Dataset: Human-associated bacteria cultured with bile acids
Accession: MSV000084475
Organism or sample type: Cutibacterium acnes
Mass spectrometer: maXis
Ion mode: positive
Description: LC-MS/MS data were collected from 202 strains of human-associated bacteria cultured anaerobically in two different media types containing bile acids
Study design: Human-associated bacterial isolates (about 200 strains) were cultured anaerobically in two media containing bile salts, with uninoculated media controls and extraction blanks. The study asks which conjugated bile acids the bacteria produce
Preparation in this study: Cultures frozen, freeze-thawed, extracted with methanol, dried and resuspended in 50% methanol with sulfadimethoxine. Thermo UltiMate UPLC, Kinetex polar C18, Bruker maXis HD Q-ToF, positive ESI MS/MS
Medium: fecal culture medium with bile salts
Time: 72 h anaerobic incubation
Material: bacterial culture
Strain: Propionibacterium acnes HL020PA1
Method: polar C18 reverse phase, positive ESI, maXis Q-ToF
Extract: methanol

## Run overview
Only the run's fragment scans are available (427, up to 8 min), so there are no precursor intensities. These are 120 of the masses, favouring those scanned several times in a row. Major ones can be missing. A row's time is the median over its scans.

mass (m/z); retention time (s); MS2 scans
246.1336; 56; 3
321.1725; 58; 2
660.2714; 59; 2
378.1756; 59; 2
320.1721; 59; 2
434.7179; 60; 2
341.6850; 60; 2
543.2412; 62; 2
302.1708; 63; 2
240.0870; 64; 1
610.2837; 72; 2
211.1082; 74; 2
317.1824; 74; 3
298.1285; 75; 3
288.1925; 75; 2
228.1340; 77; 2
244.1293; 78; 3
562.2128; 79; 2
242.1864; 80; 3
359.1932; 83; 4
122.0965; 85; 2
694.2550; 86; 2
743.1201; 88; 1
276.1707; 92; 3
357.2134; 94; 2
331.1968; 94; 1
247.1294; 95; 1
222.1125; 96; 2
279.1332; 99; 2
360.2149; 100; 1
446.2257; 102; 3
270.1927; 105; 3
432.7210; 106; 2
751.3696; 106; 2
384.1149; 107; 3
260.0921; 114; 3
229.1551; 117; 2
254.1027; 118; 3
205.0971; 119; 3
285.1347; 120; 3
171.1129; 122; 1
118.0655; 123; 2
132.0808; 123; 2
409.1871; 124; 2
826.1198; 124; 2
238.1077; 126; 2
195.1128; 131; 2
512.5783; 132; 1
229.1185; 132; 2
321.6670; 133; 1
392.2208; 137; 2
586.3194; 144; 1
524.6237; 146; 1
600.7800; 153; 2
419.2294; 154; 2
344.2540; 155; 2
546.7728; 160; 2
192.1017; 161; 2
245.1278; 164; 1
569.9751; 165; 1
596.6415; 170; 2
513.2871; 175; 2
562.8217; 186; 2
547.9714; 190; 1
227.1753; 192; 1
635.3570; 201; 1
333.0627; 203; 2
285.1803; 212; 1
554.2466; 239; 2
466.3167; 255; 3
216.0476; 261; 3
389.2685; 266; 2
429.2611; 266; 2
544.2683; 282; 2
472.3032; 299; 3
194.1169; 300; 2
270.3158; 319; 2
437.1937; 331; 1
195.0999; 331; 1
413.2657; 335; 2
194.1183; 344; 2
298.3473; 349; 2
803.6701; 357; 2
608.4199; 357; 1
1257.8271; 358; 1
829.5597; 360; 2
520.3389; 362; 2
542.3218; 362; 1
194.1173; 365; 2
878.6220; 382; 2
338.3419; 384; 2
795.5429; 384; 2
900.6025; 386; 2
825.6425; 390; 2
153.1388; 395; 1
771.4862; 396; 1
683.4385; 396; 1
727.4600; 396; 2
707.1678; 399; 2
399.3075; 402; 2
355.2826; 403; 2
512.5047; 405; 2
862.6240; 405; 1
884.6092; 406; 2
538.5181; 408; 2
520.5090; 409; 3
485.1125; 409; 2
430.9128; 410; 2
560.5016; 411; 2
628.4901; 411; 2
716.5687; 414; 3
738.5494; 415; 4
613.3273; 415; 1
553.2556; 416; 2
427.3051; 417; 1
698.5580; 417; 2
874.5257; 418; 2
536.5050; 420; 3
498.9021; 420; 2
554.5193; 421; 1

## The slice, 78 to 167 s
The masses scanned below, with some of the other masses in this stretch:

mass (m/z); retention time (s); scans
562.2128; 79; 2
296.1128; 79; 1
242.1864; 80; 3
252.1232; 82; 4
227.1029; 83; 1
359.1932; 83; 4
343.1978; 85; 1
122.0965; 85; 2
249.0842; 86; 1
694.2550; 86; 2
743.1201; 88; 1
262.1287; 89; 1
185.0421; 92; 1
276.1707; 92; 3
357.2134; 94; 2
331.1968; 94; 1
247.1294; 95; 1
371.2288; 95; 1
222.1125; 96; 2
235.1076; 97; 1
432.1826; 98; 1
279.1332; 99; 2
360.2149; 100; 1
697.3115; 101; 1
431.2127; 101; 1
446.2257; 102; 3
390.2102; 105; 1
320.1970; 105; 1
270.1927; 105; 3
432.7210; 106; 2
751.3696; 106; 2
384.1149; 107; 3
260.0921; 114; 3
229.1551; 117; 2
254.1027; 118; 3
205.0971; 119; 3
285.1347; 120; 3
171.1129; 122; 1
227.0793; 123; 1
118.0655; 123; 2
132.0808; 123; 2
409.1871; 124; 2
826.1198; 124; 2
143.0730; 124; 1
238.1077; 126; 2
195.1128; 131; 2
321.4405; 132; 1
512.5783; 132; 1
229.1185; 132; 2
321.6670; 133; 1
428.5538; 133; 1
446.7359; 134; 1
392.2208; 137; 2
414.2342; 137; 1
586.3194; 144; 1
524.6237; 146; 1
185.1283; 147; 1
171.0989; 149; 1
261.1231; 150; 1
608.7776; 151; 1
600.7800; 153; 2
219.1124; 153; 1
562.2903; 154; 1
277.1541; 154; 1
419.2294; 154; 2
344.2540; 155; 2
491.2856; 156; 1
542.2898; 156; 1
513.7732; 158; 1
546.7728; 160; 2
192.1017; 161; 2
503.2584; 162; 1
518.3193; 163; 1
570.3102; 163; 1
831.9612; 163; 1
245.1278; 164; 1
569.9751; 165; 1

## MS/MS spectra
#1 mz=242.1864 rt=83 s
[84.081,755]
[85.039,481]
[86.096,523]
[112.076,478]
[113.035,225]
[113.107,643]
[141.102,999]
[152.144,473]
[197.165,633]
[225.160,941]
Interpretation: Likely formula C12H23N3O2 ([M+H]+, ion C12H24N3O2+). (p = 0.85). Likely class: Carboxylic acids and derivatives.
Possible structures for C12H23N3O2 [M+H]+ (probability): 3-(4-aminobutyl)-6-(2-methylpropyl)piperazine-2,5-dione, CC(C)CC1NC(=O)C(CCCCN)NC1=O, p=0.27; 3-(4-aminobutyl)-6-[(2S)-butan-2-yl]piperazine-2,5-dione, CCC(C)C1NC(=O)C(CCCCN)NC1=O (in silico), p=0.08; not listed, p=0.65
Peak formulas, by exact mass: 84.081 = C5H10N+; 85.039 = C3H5N2O+; 86.096 = C5H12N+; 112.076 = C6H10NO+; 113.035 = C4H5N2O2+; 113.107 = C6H13N2+; 141.102 = C7H13N2O+; 152.144 = C10H18N+ (C2H6N2O2 lost); 197.165 = C11H21N2O+ (CH3NO lost); 225.160 = C12H21N2O2+ (NH3 lost)

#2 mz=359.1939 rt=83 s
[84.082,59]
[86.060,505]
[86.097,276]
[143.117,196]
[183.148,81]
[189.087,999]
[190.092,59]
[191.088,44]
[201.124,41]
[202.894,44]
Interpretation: Likely formula C15H26N4O6 ([M+H]+, ion C15H27N4O6+). (p = 0.95). Likely class: Carboxylic acids and derivatives.
Possible structures for C15H26N4O6 [M+H]+ (probability): CC(C)CC(NC(=O)CN)C(=O)N1CC(O)CC1C(=O)NCC(=O)O (in silico), p=0.10; CCC(C)C(NC(=O)CN)C(=O)N1CC(O)CC1C(=O)NCC(=O)O (in silico), p=0.04; not listed, p=0.86
Peak formulas, by exact mass: 86.060 = C4H8NO+; 86.097 = C5H12N+; 143.117 = C7H15N2O+; 189.087 = C7H13N2O4+; 201.124 = C9H17N2O3+

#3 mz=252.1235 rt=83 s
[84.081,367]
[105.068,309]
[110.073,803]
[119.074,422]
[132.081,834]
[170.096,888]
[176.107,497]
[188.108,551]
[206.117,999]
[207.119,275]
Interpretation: Likely formula C13H17NO4 ([M+H]+, ion C13H18NO4+). (p = 0.94). Likely class: Carboxylic acids and derivatives.
Possible structures for C13H17NO4 [M+H]+ (probability): O=C(O)C1CC(O)CN1CC(O)c1ccccc1, p=0.07; O=C(O)C(Cc1ccccc1)NCC(O)C1CO1 (in silico), p=0.03; not listed, p=0.90
Peak formulas, by exact mass: 84.081 = C5H10N+; 119.074 = C8H9N+•; 132.081 = C9H10N+; 170.096 = C12H12N+; 176.107 = C11H14NO+ (C2H4O3 lost); 206.117 = C12H16NO2+ (CH2O2 lost)

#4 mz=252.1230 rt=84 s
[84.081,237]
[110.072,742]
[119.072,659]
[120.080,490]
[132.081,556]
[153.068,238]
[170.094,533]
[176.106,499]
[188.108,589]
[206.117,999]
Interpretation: Likely formula C13H17NO4 ([M+H]+, ion C13H18NO4+). (p = 0.96). Likely class: Carboxylic acids and derivatives.
Possible structures for C13H17NO4 [M+H]+ (probability): O=C(O)C1CC(O)CN1CC(O)c1ccccc1, p=0.07; O=C(O)C(Cc1ccccc1)NCC(O)C1CO1 (in silico), p=0.03; not listed, p=0.90
Peak formulas, by exact mass: 84.081 = C5H10N+; 119.072 = C8H9N+•; 120.080 = C8H10N+; 132.081 = C9H10N+; 188.108 = C12H14NO+ (CH2O2 + H2O lost); 206.117 = C12H16NO2+ (CH2O2 lost)

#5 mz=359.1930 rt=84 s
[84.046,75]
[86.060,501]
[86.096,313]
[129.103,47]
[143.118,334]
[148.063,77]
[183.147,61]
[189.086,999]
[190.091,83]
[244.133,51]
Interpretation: Likely formula C15H26N4O6 ([M+H]+, ion C15H27N4O6+). (p = 0.94). Likely class: Carboxylic acids and derivatives.
Possible structures for C15H26N4O6 [M+H]+ (probability): CC(C)CC(NC(=O)CN)C(=O)N1CC(O)CC1C(=O)NCC(=O)O (in silico), p=0.10; CCC(C)C(NC(=O)CN)C(=O)N1CC(O)CC1C(=O)NCC(=O)O (in silico), p=0.04; not listed, p=0.86
Peak formulas, by exact mass: 86.060 = C4H8NO+; 86.096 = C5H12N+; 129.103 = C6H13N2O+; 143.118 = C7H15N2O+; 189.086 = C7H13N2O4+

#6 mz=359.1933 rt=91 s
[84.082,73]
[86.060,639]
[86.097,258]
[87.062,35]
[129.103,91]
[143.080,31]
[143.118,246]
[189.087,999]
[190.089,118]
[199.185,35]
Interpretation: Likely formula C15H26N4O6 ([M+H]+, ion C15H27N4O6+). (p = 0.96). Likely class: Carboxylic acids and derivatives.
Possible structures for C15H26N4O6 [M+H]+ (probability): CC(C)CC(NC(=O)CN)C(=O)N1CC(O)CC1C(=O)NCC(=O)O (in silico), p=0.10; CCC(C)C(NC(=O)CN)C(=O)N1CC(O)CC1C(=O)NCC(=O)O (in silico), p=0.04; not listed, p=0.86
Peak formulas, by exact mass: 84.082 = C5H10N+; 86.060 = C4H8NO+; 86.097 = C5H12N+; 129.103 = C6H13N2O+; 143.118 = C7H15N2O+; 189.087 = C7H13N2O4+

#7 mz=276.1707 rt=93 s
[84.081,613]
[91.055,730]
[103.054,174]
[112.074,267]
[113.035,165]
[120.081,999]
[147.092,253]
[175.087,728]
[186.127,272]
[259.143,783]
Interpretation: Ion formula C15H22N3O2+; adduct and structure open. (p = 1.00). Likely class: Carboxylic acids and derivatives.
Possible structures for C15H21N3O2 [M+H]+ (probability): 3-(4-aminobutyl)-6-benzylpiperazine-2,5-dione, NCCCCC1NC(=O)C(Cc2ccccc2)NC1=O, p=0.41; not listed, p=0.59
Peak formulas, by exact mass: 84.081 = C5H10N+; 91.055 = C7H7+; 103.054 = C8H7+; 113.035 = C4H5N2O2+; 120.081 = C8H10N+; 147.092 = C9H11N2+; 175.087 = C10H11N2O+; 186.127 = C13H16N+ (C2H6N2O2 lost); 259.143 = C15H19N2O2+ (NH3 lost)

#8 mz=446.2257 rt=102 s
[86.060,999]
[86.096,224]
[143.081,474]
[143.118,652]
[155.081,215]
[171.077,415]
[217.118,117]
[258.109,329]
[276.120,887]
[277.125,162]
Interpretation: Likely formula C18H31N5O8 ([M+H]+, ion C18H32N5O8+). (p = 0.92).
Possible structures for C18H31N5O8 [M+H]+ (probability): CC(C)CC(NC(=O)CN)C(=O)N1CC(O)CC1C(=O)NCC(=O)NC(CO)C(=O)O (in silico), p=0.07; CCC(C)C(NC(=O)CN)C(=O)N1CC(O)CC1C(=O)NCC(=O)NC(CO)C(=O)O (in silico), p=0.04; not listed, p=0.89
Peak formulas, by exact mass: 86.060 = C4H8NO+; 86.096 = C5H12N+; 143.081 = C6H11N2O2+; 143.118 = C7H15N2O+; 155.081 = C7H11N2O2+; 171.077 = C7H11N2O3+; 217.118 = C9H17N2O4+; 258.109 = C10H16N3O5+

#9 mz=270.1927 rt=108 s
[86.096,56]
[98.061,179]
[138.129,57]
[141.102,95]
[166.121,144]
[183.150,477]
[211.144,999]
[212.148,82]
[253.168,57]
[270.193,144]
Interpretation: Likely formula C12H23N5O2 ([M+H]+, ion C12H24N5O2+). (p = 0.96). Likely class: Carboxylic acids and derivatives.
Possible structures for C12H23N5O2 [M+H]+ (probability): cyclo(L-Leu-Arg), CC(C)CC1NC(=O)C(CCCNC(=N)N)NC1=O, p=0.44; CCC(C)C1NC(=O)C(CCCNC(=N)N)NC1=O (in silico), p=0.07; not listed, p=0.49
Peak formulas, by exact mass: 86.096 = C5H12N+; 98.061 = C5H8NO+; 138.129 = C9H16N+; 141.102 = C7H13N2O+; 166.121 = C8H14N4+•; 183.150 = C10H19N2O+ (C2H5N3O lost); 211.144 = C11H19N2O2+ (CH5N3 lost); 270.193 = precursor

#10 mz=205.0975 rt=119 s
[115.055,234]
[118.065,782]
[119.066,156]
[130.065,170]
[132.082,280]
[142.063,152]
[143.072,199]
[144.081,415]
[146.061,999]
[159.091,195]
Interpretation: C11H12N2O2, seen as [M+H]+. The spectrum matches Tryptophan, c12ccccc1c(CC(N)C(=O)O)c[nH]2 (MSI level 2). Class: Organoheterocyclic compounds > Indoles and derivatives.
Peak formulas, by exact mass: 115.055 = C9H7+ (C2H6N2O2 lost); 118.065 = C8H8N+ (*c1c[nH]c2ccccc12); 130.065 = C9H8N+ indolylmethyl (quinolinium); 143.072 = C10H9N+•; 144.081 = C10H10N+ (CH3NO2 lost); 146.061 = C9H8NO+ (C2H5NO lost); 159.091 = C10H11N2+ tryptophan immonium

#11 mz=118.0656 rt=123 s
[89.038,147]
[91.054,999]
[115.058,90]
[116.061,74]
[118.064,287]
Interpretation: Ion formula C8H8N+; adduct and structure open. (p = 1.00).
Peak formulas, by exact mass: 89.038 = C7H5+ (CH3N lost); 91.054 = C7H7+ (HCN lost)

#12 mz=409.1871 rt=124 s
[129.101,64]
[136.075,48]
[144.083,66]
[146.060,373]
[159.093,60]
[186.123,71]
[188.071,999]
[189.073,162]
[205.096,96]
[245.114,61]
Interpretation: Ion formula C22H25N4O4+; adduct and structure open. (p = 0.99). Likely class: Indoles and derivatives.
Peak formulas, by exact mass: 136.075 = C8H10NO+; 146.060 = C9H8NO+; 186.123 = C8H16N3O2+; 188.071 = C11H10NO2+; 205.096 = C11H13N2O2+

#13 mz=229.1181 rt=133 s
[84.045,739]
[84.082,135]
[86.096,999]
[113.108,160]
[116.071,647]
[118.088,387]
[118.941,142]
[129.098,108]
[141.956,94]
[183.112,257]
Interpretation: Ion formula C10H17N2O4+; adduct and structure open. (p = 0.98). Likely class: Carboxylic acids and derivatives. This scan alone may not settle the call.
Possible structures for C10H16N2O4 [M+H]+ (probability): 3-(3,6-dioxo-5-propan-2-ylpiperazin-2-yl)propanoic acid, CC(C)C1NC(=O)C(CCC(=O)O)NC1=O, p=0.17; Pyroglutamylvaline, CC(C)C(NC(=O)C1CCC(=O)N1)C(=O)O, p=0.12; not listed, p=0.71
Peak formulas, by exact mass: 84.045 = C4H6NO+; 86.096 = C5H12N+; 113.108 = C6H13N2+; 116.071 = C5H10NO2+

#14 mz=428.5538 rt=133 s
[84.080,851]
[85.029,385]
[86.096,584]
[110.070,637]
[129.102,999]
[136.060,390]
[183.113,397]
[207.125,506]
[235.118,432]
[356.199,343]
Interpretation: Small ions: 86.096 C5H12N+, 85.029 C4H5O2+, 84.080 C5H10N+.

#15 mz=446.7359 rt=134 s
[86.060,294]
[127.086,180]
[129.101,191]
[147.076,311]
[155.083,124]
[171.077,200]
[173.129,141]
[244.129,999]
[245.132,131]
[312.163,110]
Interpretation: Small ions: 171.077 C7H11N2O3+, 147.076 C5H11N2O3+, 86.060 C4H8NO+.

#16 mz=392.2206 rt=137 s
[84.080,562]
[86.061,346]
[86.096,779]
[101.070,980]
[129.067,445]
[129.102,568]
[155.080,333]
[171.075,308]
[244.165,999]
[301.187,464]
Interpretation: Small ions: 129.102 C6H13N2O+, 86.096 C5H12N+.

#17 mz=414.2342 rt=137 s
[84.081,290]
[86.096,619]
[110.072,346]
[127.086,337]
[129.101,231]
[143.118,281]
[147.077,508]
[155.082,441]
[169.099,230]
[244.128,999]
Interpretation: Small ions: 147.077 C5H11N2O3+, 143.118 C7H15N2O+, 86.096 C5H12N+, 84.081 C5H10N+.

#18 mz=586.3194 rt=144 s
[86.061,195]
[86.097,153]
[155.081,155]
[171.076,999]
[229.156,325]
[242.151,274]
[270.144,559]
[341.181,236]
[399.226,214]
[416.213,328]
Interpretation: Likely formula C25H43N7O9 ([M+H]+, ion C25H44N7O9+). (p = 0.81).
Peak formulas, by exact mass: 86.061 = C4H8NO+; 86.097 = C5H12N+; 155.081 = C7H11N2O2+; 171.076 = C7H11N2O3+; 270.144 = C12H20N3O4+; 399.226 = C20H33NO7+•; 416.213 = C17H30N5O7+

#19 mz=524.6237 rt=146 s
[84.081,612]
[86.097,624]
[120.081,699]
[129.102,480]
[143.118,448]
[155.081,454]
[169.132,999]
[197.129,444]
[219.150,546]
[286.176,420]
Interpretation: Small ions: 143.118 C7H15N2O+, 129.102 C6H13N2O+, 120.081 C8H10N+, 86.097 C5H12N+, 84.081 C5H10N+.

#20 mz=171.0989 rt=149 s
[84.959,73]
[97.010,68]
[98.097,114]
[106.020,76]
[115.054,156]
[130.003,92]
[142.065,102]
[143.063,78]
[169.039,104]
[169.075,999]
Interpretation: Small ions: 98.097 C6H12N+.

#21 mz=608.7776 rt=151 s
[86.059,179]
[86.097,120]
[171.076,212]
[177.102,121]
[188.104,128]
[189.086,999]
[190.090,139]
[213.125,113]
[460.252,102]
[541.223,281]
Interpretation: Small ions: 171.076 C7H11N2O3+, 86.097 C5H12N+.

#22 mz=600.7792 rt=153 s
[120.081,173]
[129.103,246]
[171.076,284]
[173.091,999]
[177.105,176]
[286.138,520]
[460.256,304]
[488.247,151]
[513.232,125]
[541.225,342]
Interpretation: Small ions: 173.091 C7H13N2O3+, 171.076 C7H11N2O3+, 129.103 C6H13N2O+, 120.081 C8H10N+.

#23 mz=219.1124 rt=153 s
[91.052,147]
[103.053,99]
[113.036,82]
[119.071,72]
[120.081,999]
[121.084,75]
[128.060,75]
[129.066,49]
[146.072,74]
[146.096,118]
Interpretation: Likely formula C12H14N2O2 ([M+H]+, ion C12H15N2O2+). (p = 0.92). Likely class: Carboxylic acids and derivatives. This scan alone may not settle the call.
Possible structures for C12H14N2O2 [M+H]+ (probability): Cyclo(L-Phe-Ala), CC1NC(=O)C(Cc2ccccc2)NC1=O, p=0.23; not listed, p=0.77
Peak formulas, by exact mass: 103.053 = C8H7+; 120.081 = C8H10N+ (C4H5NO2 lost); 129.066 = C5H9N2O2+ (C7H6 lost); 146.096 = C10H12N+ (C2H3NO2 lost)

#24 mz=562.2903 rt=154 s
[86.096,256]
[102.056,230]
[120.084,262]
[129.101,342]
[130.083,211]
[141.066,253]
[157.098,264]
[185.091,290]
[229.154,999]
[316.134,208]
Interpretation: Likely formula C24H43N5O8S ([M+H]+, ion C24H44N5O8S+). This scan alone may not settle the call. (p = 0.92).
Peak formulas, by exact mass: 86.096 = C5H12N+; 102.056 = C4H8NO2+; 120.084 = C5H14NS+; 141.066 = C6H9N2O2+; 157.098 = C7H13N2O2+; 185.091 = C8H13N2O3+; 229.154 = C11H21N2O3+

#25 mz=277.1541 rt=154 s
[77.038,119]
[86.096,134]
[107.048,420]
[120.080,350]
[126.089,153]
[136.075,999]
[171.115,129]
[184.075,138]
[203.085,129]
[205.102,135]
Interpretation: [M+H]+ of C15H20N2O3; a weak lead is Cyclo(Tyr-Leu), CC(C)CC1NC(=O)C(Cc2ccc(O)cc2)NC1=O or something close to it. (p = 0.56).
Possible structures for C15H20N2O3 [M+H]+ (probability): Cyclo(Tyr-Leu), CC(C)CC1NC(=O)C(Cc2ccc(O)cc2)NC1=O, p=0.41; CCC(C)C1NC(=O)C(Cc2ccc(O)cc2)NC1=O, p=0.08; not listed, p=0.51
Peak formulas, by exact mass: 77.038 = C6H5+; 86.096 = C5H12N+; 136.075 = C8H10NO+; 184.075 = C12H10NO+

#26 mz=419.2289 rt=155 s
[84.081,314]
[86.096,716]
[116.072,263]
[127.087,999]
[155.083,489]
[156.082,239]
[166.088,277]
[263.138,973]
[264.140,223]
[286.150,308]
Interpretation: Tentative composition C21H31N4O5+.

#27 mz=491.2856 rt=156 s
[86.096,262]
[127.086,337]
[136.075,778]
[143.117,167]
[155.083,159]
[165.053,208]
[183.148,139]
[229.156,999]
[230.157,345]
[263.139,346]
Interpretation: Tentative composition C25H39N4O6+. (p = 0.61).
Possible structures for C25H38N4O6 [M+H]+ (probability): tyrosyl-l-valyl-l-prolyl-l-leucine, CC(C)CC(NC(=O)C1CCCN1C(=O)C(NC(=O)C(N)Cc1ccc(O)cc1)C(C)C)C(=O)O, p=0.23; not listed, p=0.77
Peak formulas, by exact mass: 86.096 = C5H12N+; 127.086 = C6H11N2O+; 136.075 = C8H10NO+; 143.117 = C7H15N2O+; 165.053 = C7H7N3O2+•; 263.139 = C14H19N2O3+

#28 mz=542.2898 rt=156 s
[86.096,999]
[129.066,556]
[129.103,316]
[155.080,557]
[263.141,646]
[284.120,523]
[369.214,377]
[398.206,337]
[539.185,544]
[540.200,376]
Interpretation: Small ions: 129.066 C5H9N2O2+, 86.096 C5H12N+.

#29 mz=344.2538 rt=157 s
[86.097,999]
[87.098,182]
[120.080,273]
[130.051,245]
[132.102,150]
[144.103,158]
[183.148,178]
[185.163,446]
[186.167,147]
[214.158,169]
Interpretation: Tentative composition C17H34N3O4+. This scan alone may not settle the call.

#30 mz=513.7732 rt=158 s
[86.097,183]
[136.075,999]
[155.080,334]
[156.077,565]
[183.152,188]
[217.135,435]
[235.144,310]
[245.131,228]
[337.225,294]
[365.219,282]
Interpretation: Small ions: 86.097 C5H12N+.

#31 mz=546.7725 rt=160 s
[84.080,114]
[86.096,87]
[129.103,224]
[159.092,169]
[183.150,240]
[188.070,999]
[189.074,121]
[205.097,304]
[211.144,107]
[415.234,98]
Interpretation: Small ions: 129.103 C6H13N2O+, 86.096 C5H12N+.

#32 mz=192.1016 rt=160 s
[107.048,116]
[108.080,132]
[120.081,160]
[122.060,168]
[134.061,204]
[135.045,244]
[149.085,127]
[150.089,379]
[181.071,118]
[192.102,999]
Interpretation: Ion formula C11H14NO2+; adduct and structure open. This scan alone may not settle the call.

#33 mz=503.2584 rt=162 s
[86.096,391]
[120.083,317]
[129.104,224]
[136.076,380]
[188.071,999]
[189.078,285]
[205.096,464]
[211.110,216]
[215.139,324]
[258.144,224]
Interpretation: Small ions: 136.076 C8H10NO+, 86.096 C5H12N+.

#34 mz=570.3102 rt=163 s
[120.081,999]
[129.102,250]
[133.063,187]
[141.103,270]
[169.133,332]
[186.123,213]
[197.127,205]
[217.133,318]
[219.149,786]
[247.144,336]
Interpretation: Small ions: 141.103 C7H13N2O+, 129.102 C6H13N2O+, 120.081 C8H10N+.

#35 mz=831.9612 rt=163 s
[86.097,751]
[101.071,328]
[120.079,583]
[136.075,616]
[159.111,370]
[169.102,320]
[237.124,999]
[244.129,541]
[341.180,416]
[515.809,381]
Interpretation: Small ions: 169.102 C13H13+, 101.071 C4H9N2O+, 86.097 C5H12N+.

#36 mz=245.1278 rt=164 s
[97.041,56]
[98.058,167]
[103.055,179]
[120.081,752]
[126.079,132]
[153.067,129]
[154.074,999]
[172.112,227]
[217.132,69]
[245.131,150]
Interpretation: Likely cyclo(L-Phe-D-Pro), O=C1NC(Cc2ccccc2)C(=O)N2CCCC12 or a close isomer (C14H16N2O2, [M+H]+). (p = 0.81). Likely class: Carboxylic acids and derivatives.
Peak formulas, by exact mass: 103.055 = C8H7+; 120.081 = C8H10N+; 154.074 = C7H10N2O2+•; 172.112 = C12H14N+ (C2H3NO2 lost); 245.131 = precursor

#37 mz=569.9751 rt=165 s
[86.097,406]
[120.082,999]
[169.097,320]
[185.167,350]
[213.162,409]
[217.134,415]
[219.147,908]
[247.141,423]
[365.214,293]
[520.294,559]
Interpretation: Small ions: 169.097 C8H13N2O2+, 86.097 C5H12N+.

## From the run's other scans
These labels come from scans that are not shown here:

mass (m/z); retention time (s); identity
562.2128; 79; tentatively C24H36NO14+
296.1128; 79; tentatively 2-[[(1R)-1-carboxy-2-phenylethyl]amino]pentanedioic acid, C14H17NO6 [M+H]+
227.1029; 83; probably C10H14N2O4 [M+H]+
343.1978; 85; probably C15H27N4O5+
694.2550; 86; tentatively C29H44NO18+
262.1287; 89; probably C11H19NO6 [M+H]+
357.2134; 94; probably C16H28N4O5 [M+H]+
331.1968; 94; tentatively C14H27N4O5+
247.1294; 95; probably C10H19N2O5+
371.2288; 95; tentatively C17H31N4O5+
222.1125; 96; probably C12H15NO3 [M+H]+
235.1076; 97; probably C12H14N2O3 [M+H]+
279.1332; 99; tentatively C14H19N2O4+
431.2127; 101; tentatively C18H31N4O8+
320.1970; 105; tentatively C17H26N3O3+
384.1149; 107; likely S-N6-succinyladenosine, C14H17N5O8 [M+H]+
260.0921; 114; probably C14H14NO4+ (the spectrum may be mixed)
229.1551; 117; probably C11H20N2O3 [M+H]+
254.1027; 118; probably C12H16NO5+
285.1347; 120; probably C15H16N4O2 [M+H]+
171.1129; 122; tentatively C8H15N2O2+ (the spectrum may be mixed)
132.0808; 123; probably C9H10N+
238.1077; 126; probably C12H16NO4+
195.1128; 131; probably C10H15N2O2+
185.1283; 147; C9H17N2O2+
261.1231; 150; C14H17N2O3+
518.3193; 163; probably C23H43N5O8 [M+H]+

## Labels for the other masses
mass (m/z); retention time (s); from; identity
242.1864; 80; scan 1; probably C12H23N3O2 [M+H]+
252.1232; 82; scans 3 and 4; probably C13H17NO4 [M+H]+
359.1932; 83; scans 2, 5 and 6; probably C15H26N4O6 [M+H]+
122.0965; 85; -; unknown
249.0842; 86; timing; probably [M+Na]+ of the molecule that gives 227.1029 (C10H14N2O4)
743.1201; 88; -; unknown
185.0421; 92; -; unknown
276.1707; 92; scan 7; C15H22N3O2+
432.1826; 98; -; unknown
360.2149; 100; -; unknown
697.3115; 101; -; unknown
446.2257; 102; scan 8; probably C18H31N5O8 [M+H]+
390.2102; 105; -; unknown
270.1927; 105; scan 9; probably C12H23N5O2 [M+H]+
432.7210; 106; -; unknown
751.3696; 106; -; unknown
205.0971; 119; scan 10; putatively Tryptophan, C11H12N2O2 [M+H]+
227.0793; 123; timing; probably [M+Na]+ of the molecule that gives 205.0971 (putatively Tryptophan)
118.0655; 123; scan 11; C8H8N+
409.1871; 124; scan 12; C22H25N4O4+
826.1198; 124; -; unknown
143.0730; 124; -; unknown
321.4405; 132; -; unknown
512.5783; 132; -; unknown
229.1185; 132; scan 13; probably C10H17N2O4+
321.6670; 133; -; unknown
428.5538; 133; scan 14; unknown
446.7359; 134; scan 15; unknown
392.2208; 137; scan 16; unknown
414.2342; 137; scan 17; unknown
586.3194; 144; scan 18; probably C25H43N7O9 [M+H]+
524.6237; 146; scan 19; unknown
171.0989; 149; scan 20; unknown
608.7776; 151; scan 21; unknown
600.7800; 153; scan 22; unknown
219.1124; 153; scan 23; probably C12H14N2O2 [M+H]+
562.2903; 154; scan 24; probably C24H43N5O8S [M+H]+
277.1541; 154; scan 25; tentatively Cyclo(Tyr-Leu) or an isomer, C15H20N2O3 [M+H]+
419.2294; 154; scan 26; tentatively C21H31N4O5+
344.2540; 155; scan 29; tentatively C17H34N3O4+
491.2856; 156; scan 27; tentatively C25H39N4O6+
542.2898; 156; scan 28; unknown
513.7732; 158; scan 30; unknown
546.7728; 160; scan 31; unknown
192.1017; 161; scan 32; probably C11H14NO2+
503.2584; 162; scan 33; unknown
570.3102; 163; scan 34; unknown
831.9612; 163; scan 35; unknown
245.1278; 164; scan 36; likely cyclo(L-Phe-D-Pro) or an isomer, C14H16N2O2 [M+H]+
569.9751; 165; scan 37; unknown

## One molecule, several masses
- At 83 s, 2 masses probably come from one molecule, C10H14N2O4: 227.1029 [M+H]+ and 249.0842 [M+Na]+.
- At 119 s, 2 masses probably come from one molecule, putatively Tryptophan (C11H12N2O2): 205.0971 [M+H]+ and 227.0793 [M+Na]+.